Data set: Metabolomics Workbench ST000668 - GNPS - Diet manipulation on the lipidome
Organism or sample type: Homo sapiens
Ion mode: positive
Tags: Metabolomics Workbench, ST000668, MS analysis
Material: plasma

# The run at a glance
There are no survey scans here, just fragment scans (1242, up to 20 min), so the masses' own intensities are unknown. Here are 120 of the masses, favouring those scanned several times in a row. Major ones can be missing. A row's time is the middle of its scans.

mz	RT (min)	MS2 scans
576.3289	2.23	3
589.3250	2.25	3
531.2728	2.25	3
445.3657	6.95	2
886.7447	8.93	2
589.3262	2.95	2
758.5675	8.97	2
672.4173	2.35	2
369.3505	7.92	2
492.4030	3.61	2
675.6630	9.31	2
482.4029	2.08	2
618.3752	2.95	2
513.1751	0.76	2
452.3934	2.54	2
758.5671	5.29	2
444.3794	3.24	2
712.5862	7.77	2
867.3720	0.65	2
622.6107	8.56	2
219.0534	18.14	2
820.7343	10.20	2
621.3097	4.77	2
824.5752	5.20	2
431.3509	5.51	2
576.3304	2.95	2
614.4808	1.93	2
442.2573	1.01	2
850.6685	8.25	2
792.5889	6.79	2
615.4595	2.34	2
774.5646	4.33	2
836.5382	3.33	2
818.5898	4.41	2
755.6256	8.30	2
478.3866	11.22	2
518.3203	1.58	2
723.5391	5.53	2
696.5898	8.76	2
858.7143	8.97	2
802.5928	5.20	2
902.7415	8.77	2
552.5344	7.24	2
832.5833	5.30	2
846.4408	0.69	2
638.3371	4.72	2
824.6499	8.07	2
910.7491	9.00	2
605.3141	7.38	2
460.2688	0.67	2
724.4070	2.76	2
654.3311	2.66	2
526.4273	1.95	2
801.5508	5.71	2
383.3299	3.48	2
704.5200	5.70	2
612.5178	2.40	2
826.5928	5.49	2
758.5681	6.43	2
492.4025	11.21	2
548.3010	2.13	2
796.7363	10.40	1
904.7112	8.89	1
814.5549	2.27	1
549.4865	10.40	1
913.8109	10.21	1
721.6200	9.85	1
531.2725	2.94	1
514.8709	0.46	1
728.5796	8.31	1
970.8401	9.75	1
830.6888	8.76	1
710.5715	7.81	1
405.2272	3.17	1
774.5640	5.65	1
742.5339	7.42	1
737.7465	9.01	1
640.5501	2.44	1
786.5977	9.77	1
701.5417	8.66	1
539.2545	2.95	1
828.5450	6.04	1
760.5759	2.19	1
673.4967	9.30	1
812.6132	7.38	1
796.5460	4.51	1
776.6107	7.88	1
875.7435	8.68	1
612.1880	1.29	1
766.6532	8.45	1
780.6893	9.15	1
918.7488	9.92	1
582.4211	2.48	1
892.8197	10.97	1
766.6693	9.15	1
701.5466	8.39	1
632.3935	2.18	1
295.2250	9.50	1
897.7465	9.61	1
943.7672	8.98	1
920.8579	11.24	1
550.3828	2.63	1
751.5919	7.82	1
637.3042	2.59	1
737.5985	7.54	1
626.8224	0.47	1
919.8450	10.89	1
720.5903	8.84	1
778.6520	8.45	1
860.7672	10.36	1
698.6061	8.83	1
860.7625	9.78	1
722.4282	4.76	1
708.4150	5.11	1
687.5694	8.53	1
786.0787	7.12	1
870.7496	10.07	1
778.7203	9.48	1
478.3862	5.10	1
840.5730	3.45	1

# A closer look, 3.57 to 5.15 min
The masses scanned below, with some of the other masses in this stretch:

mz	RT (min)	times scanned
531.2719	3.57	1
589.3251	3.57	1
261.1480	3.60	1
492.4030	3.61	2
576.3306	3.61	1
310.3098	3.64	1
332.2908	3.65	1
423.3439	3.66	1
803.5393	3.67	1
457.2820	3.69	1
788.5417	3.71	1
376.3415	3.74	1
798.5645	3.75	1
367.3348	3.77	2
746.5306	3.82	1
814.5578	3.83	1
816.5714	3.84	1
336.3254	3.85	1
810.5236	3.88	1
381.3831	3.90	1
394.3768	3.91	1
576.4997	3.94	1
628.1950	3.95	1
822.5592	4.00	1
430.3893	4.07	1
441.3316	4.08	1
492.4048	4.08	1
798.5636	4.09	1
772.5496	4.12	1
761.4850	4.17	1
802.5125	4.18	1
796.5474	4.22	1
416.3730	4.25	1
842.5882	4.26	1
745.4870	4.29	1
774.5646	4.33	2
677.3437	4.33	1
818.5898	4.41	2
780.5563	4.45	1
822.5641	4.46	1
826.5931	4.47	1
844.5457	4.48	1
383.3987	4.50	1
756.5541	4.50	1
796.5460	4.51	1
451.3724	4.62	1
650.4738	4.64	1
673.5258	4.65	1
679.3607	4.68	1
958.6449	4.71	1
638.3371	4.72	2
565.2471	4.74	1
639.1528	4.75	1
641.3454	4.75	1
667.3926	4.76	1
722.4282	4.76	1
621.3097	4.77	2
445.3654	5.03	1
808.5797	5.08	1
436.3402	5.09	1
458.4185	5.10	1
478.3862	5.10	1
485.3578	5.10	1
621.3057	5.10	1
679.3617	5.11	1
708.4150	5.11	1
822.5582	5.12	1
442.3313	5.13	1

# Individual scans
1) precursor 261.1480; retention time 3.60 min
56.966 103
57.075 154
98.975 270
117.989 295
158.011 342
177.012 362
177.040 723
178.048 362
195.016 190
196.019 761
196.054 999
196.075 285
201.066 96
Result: The ion is C16H21O3+. Another ion of the same compound would help confirm this. Some main peaks are unassigned, so the spectrum may be mixed.

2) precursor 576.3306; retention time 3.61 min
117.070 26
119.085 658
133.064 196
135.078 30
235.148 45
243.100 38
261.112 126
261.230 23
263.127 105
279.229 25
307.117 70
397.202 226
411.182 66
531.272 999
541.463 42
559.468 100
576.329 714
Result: Mass differences fit C2H7N to 531.272. Small ions: 119.085 C9H11+. Ranked ion formulas (unconfirmed): C35H46NO6+ 0.45.

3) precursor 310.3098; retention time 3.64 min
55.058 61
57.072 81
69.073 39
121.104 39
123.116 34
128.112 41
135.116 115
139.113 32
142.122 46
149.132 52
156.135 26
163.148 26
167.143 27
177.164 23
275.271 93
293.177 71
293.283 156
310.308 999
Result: Tentatively the lipid FA 20:1 amide (C20H39NO, [M+H]+).
Peaks: 123.116: C9H15+; 135.116: C10H15+; 142.122: C8H16NO+; 149.132: C11H17+; 163.148: C12H19+; 167.143: C11H19O+; 275.271: C20H35+ (H2O + NH3 lost); 293.283: C20H37O+ (NH3 lost); 310.308: precursor

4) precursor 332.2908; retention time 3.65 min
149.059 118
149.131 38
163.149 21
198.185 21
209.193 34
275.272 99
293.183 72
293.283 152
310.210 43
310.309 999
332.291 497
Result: Appears at about the same time as scan 3, and the two masses fit one molecule, C20H39NO, as [M+H]+ there and [M+Na]+ here. That would make the ion C20H39NNaO+.

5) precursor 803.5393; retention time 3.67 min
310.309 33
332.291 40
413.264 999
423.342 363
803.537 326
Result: Ion formula probably C48H76NaO8+. Class: Steroids and steroid derivatives.
Peaks: 413.264: C24H38NaO4+; 423.342: C24H48NaO4+; 803.537: precursor

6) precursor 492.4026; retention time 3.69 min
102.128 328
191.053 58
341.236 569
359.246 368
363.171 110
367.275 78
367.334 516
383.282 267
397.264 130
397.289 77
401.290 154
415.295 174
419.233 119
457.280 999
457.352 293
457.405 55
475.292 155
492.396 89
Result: Ion formula probably C30H54NO4+. A better scan would help confirm this. Some main peaks are unassigned, so the spectrum may be mixed.

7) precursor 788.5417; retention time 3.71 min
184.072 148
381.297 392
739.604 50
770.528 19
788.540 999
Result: Ion C42H79NO10P+, likely [M+H]+ of C42H78NO10P; structure open. Class: Glycerophospholipids.
Peaks: 184.072: C5H15NO4P+; 381.297: C23H41O4+; 770.528: C42H77NO9P+ (H2O lost); 788.540: precursor

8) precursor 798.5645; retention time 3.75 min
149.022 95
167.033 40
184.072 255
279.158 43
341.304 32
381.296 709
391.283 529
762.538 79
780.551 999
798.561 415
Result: Ion C44H81NO9P+, likely [M+H]+ of C44H80NO9P; structure open. Class: Glycerophospholipids.
Peaks: 149.022: C8H5O3+; 184.072: C5H15NO4P+; 279.158: C16H23O4+; 391.283: C24H39O4+; 762.538: C44H77NO7P+ (2 H2O lost); 780.551: C44H79NO8P+ (H2O lost); 798.561: precursor

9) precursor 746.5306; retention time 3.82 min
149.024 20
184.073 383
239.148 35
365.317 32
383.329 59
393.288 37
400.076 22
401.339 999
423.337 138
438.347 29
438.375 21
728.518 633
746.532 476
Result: Likely the lipid PC 32:2;O (C40H76NO9P, [M+H]+).
Peaks: 184.073: C5H15NO4P+; 383.329: C27H43O+; 401.339: C27H45O2+; 728.518: C40H75NO8P+ (H2O lost); 746.532: precursor

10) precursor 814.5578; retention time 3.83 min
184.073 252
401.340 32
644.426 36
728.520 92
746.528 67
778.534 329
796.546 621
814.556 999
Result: Ion formula probably C44H81NO10P+. Class: Glycerophospholipids.
Peaks: 184.073: C5H15NO4P+; 401.340: C27H45O2+; 644.426: C34H63NO8P+; 728.520: C40H75NO8P+ (C4H6O2 lost); 746.528: C40H77NO9P+ (C4H4O lost); 778.534: C44H77NO8P+ (2 H2O lost); 796.546: C44H79NO9P+ (H2O lost); 814.556: precursor

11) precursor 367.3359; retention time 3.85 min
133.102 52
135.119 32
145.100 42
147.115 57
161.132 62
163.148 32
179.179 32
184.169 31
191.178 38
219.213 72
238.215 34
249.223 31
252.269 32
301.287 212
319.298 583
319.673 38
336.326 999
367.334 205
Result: Small ions: 161.132 C12H17+, 133.102 C10H13+.

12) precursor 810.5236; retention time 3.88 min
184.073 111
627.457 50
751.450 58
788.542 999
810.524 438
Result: The ion is C42H78NNaO10P+. Another ion of the same compound would help confirm this. Some main peaks are unassigned, so the spectrum may be mixed.

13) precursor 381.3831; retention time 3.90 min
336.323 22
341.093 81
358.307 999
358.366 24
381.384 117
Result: The ion is C24H49N2O+. A better scan would help confirm this. Some main peaks are unassigned, so the spectrum may be mixed.

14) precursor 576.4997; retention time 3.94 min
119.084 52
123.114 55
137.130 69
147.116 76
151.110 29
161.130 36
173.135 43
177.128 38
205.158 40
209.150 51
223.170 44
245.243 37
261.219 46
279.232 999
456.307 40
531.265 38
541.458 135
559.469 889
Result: Ranked ion formulas (unconfirmed): C36H66NO4+ 0.50. If right, neutral C36H62O4, [M+NH4]+. Under C36H66NO4+: assigned product ions: 559.469 C36H63O4+, 541.458 C36H61O3+, 279.232 C18H31O2+, 223.170 C14H23O2+, 205.158 C14H21O+, 147.116 C11H15+. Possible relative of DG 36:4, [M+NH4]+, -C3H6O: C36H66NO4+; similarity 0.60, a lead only.

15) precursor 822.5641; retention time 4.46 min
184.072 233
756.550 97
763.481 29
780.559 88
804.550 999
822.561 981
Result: Likely the lipid PC 38:6;O (C46H80NO9P, [M+H]+).
Peaks: 184.072: C5H15NO4P+; 756.550: C42H79NO8P+ (C4H2O lost); 804.550: C46H79NO8P+ (H2O lost); 822.561: precursor

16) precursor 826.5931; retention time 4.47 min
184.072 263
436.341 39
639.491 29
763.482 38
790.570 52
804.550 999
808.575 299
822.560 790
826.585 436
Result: Ion formula probably C46H85NO9P+. Some main peaks are unassigned, so the spectrum may be mixed.

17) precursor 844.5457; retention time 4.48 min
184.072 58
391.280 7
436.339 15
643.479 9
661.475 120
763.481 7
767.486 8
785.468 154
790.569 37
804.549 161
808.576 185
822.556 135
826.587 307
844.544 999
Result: Elutes with scan 15, and together they fit one molecule, C46H80NO9P, as [M+H]+ there and [M+Na]+ here. So this ion is probably C46H80NNaO9P+.

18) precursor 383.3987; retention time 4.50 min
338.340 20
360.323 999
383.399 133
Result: Ion formula probably C24H51N2O+. A better scan would help confirm this. Some main peaks are unassigned, so the spectrum may be mixed.

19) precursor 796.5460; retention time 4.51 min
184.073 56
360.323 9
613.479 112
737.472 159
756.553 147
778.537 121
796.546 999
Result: Tentatively the lipid PC 34:2;O (C42H80NO9P, [M+Na]+). Another ion of the same compound would help confirm this.
Peaks: 737.472: C39H71NaO9P+ (C3H9N lost); 778.537: C42H78NNaO8P+ (H2O lost); 796.546: precursor

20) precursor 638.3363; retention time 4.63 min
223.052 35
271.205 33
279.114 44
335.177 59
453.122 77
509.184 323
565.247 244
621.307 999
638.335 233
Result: Ion formula probably C33H54NO7P2+.
Candidates for C33H50O7P2 [M+NH4]+, with the chance of each: 0.39 CC(C)(C)c1ccc(OP2OCC3(CO2)COP(=O)(Oc2ccc(C(C)(C)C)cc2C(C)(C)C)OC3)c(C(C)(C)C)c1; 0.61 none of these
Peaks: 453.122: C21H27O7P2+; 509.184: C25H35O7P2+; 565.247: C29H43O7P2+ (C4H11N lost); 621.307: C33H51O7P2+ (NH3 lost); 638.335: precursor

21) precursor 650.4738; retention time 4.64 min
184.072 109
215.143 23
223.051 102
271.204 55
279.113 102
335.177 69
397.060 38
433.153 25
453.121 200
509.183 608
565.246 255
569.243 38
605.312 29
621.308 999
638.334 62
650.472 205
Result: Ion formula probably C34H69NO8P+. Some main peaks are unassigned, so the spectrum may be mixed.

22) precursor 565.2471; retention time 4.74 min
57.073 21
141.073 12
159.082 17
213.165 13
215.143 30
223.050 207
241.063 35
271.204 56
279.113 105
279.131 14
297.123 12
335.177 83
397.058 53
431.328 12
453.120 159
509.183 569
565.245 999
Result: Ion formula probably C29H43O7P2+.
Peaks: 215.143: C15H19O+; 271.204: C19H27O+; 397.058: C17H19O7P2+; 453.120: C21H27O7P2+; 509.183: C25H35O7P2+ (C4H8 lost); 565.245: precursor

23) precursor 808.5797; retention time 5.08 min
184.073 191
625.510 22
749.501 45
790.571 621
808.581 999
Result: Ion C46H83NO8P+, likely [M+H]+ of C46H82NO8P; structure open. A better scan would help confirm this.
Peaks: 184.073: C5H15NO4P+; 790.571: C46H81NO7P+ (H2O lost); 808.581: precursor

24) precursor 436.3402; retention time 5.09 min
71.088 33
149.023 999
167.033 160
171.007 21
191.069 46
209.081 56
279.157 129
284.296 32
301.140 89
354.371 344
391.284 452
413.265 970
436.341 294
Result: Ion C26H46NO4+, likely [M+NH4]+ of C26H42O4; structure open. Class: Benzene and substituted derivatives. A better scan would help confirm this.
Peaks: 149.023: C8H5O3+; 167.033: C8H7O4+; 191.069: C11H11O3+; 209.081: C11H13O4+; 279.157: C16H23O4+; 391.284: C24H39O4+ (C2H7N lost); 436.341: precursor

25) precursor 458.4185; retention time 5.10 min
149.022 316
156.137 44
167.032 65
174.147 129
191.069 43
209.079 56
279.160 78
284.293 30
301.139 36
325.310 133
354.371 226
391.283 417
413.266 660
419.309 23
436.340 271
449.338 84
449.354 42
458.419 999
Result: The ion is C27H56NO4+. A better scan would help confirm this.

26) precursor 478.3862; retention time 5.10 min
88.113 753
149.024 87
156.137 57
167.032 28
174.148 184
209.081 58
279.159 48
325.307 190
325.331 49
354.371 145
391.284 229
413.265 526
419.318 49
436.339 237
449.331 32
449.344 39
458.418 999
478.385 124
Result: The ion is C29H52NO4+. A better scan would help confirm this.
Peaks: 88.113: C5H14N+; 149.024: C8H5O3+; 156.137: C9H18NO+; 174.148: C9H20NO2+; 209.081: C11H13O4+; 279.159: C16H23O4+; 325.307: C21H41O2+; 354.371: C23H48NO+; 391.284: C24H39O4+ (C5H13N lost); 419.318: C26H43O4+ (C3H9N lost); 436.339: C26H46NO4+ (C3H6 lost); 478.385: precursor

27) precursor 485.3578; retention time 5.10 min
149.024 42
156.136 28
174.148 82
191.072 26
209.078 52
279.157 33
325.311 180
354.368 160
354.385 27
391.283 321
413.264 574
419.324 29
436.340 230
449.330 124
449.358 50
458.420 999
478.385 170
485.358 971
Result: Ion formula probably C29H50NaO4+. Another ion of the same compound would help confirm this.

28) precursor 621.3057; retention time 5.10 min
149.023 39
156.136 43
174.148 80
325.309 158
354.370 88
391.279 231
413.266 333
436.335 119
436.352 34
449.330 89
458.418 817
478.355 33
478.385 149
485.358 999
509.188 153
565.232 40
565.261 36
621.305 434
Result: Ion formula probably C33H51O7P2+. A better scan would help confirm this.

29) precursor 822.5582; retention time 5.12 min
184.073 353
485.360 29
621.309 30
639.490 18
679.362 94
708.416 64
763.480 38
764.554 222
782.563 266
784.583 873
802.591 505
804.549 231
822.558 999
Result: Ion formula probably C46H81NO9P+. A better scan would help confirm this.

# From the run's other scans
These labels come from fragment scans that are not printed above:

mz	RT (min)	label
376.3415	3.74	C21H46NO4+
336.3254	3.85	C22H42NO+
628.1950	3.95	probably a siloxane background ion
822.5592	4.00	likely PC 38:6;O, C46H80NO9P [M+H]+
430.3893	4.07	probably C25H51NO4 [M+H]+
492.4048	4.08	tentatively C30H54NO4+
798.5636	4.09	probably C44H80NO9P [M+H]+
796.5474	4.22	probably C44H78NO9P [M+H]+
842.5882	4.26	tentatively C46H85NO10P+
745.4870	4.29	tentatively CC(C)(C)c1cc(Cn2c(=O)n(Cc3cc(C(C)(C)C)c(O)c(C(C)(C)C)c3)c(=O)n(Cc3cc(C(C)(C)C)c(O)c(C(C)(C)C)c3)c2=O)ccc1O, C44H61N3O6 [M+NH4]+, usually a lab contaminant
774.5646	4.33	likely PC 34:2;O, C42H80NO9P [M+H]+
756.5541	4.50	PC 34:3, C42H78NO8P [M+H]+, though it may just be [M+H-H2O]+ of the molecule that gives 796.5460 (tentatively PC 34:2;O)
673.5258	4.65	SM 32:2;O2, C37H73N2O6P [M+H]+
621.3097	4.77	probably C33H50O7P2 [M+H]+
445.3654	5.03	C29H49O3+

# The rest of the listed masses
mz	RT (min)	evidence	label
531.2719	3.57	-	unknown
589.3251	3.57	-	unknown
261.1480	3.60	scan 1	probably C16H21O3+ (the spectrum may be mixed)
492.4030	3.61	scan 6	tentatively C30H54NO4+ (the spectrum may be mixed)
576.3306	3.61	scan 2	unknown
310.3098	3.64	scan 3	tentatively FA 20:1 amide, C20H39NO [M+H]+, usually a lab contaminant
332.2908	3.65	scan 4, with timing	probably [M+Na]+ of the molecule that gives 310.3098 (tentatively FA 20:1 amide), usually a lab contaminant
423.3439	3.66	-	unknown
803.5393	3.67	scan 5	tentatively C48H76NaO8+
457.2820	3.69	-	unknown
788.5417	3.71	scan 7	probably C42H78NO10P [M+H]+
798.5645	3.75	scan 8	probably C44H80NO9P [M+H]+
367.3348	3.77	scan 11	unknown
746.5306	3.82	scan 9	likely PC 32:2;O, C40H76NO9P [M+H]+
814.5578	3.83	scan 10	tentatively C44H81NO10P+
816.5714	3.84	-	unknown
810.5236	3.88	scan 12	probably C42H78NNaO10P+ (the spectrum may be mixed)
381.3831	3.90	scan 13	probably C24H49N2O+ (the spectrum may be mixed)
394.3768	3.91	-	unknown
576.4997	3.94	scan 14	unknown
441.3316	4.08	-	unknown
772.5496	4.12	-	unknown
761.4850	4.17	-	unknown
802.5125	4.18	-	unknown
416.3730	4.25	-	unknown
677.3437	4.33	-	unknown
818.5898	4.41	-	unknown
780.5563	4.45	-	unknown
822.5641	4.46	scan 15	likely PC 38:6;O, C46H80NO9P [M+H]+
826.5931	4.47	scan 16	tentatively C46H85NO9P+ (the spectrum may be mixed)
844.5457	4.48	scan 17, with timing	probably [M+Na]+ of the molecule that gives 822.5641 (likely PC 38:6;O)
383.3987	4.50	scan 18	tentatively C24H51N2O+ (the spectrum may be mixed)
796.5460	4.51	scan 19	tentatively PC 34:2;O, C42H80NO9P [M+Na]+
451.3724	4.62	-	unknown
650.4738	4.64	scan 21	tentatively C34H69NO8P+ (the spectrum may be mixed)
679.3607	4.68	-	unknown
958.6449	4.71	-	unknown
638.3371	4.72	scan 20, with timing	probably [M+NH4]+ of the molecule that gives 621.3097 (C33H50O7P2)
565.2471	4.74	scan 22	tentatively C29H43O7P2+
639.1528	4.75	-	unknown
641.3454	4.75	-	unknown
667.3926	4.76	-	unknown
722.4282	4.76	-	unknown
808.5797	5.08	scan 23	probably C46H82NO8P [M+H]+
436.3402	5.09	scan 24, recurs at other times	probably C26H42O4 [M+NH4]+ (perhaps background, or a peak's tail)
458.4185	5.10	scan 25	probably C27H56NO4+
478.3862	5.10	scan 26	probably C29H52NO4+
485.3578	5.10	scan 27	tentatively C29H50NaO4+
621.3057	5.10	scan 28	tentatively C33H51O7P2+
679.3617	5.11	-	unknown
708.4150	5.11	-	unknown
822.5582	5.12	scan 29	tentatively C46H81NO9P+
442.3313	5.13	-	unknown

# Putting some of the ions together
- At 3.64 min, 2 masses probably come from one molecule, tentatively FA 20:1 amide (C20H39NO), usually a lab contaminant: 310.3098 [M+H]+ and 332.2908 [M+Na]+.
- At 4.46 min, 2 masses probably come from one molecule, likely PC 38:6;O (C46H80NO9P): 822.5641 [M+H]+ and 844.5457 [M+Na]+.
- At 4.77 min, 2 masses probably come from one molecule, C33H50O7P2: 621.3097 [M+H]+ and 638.3371 [M+NH4]+.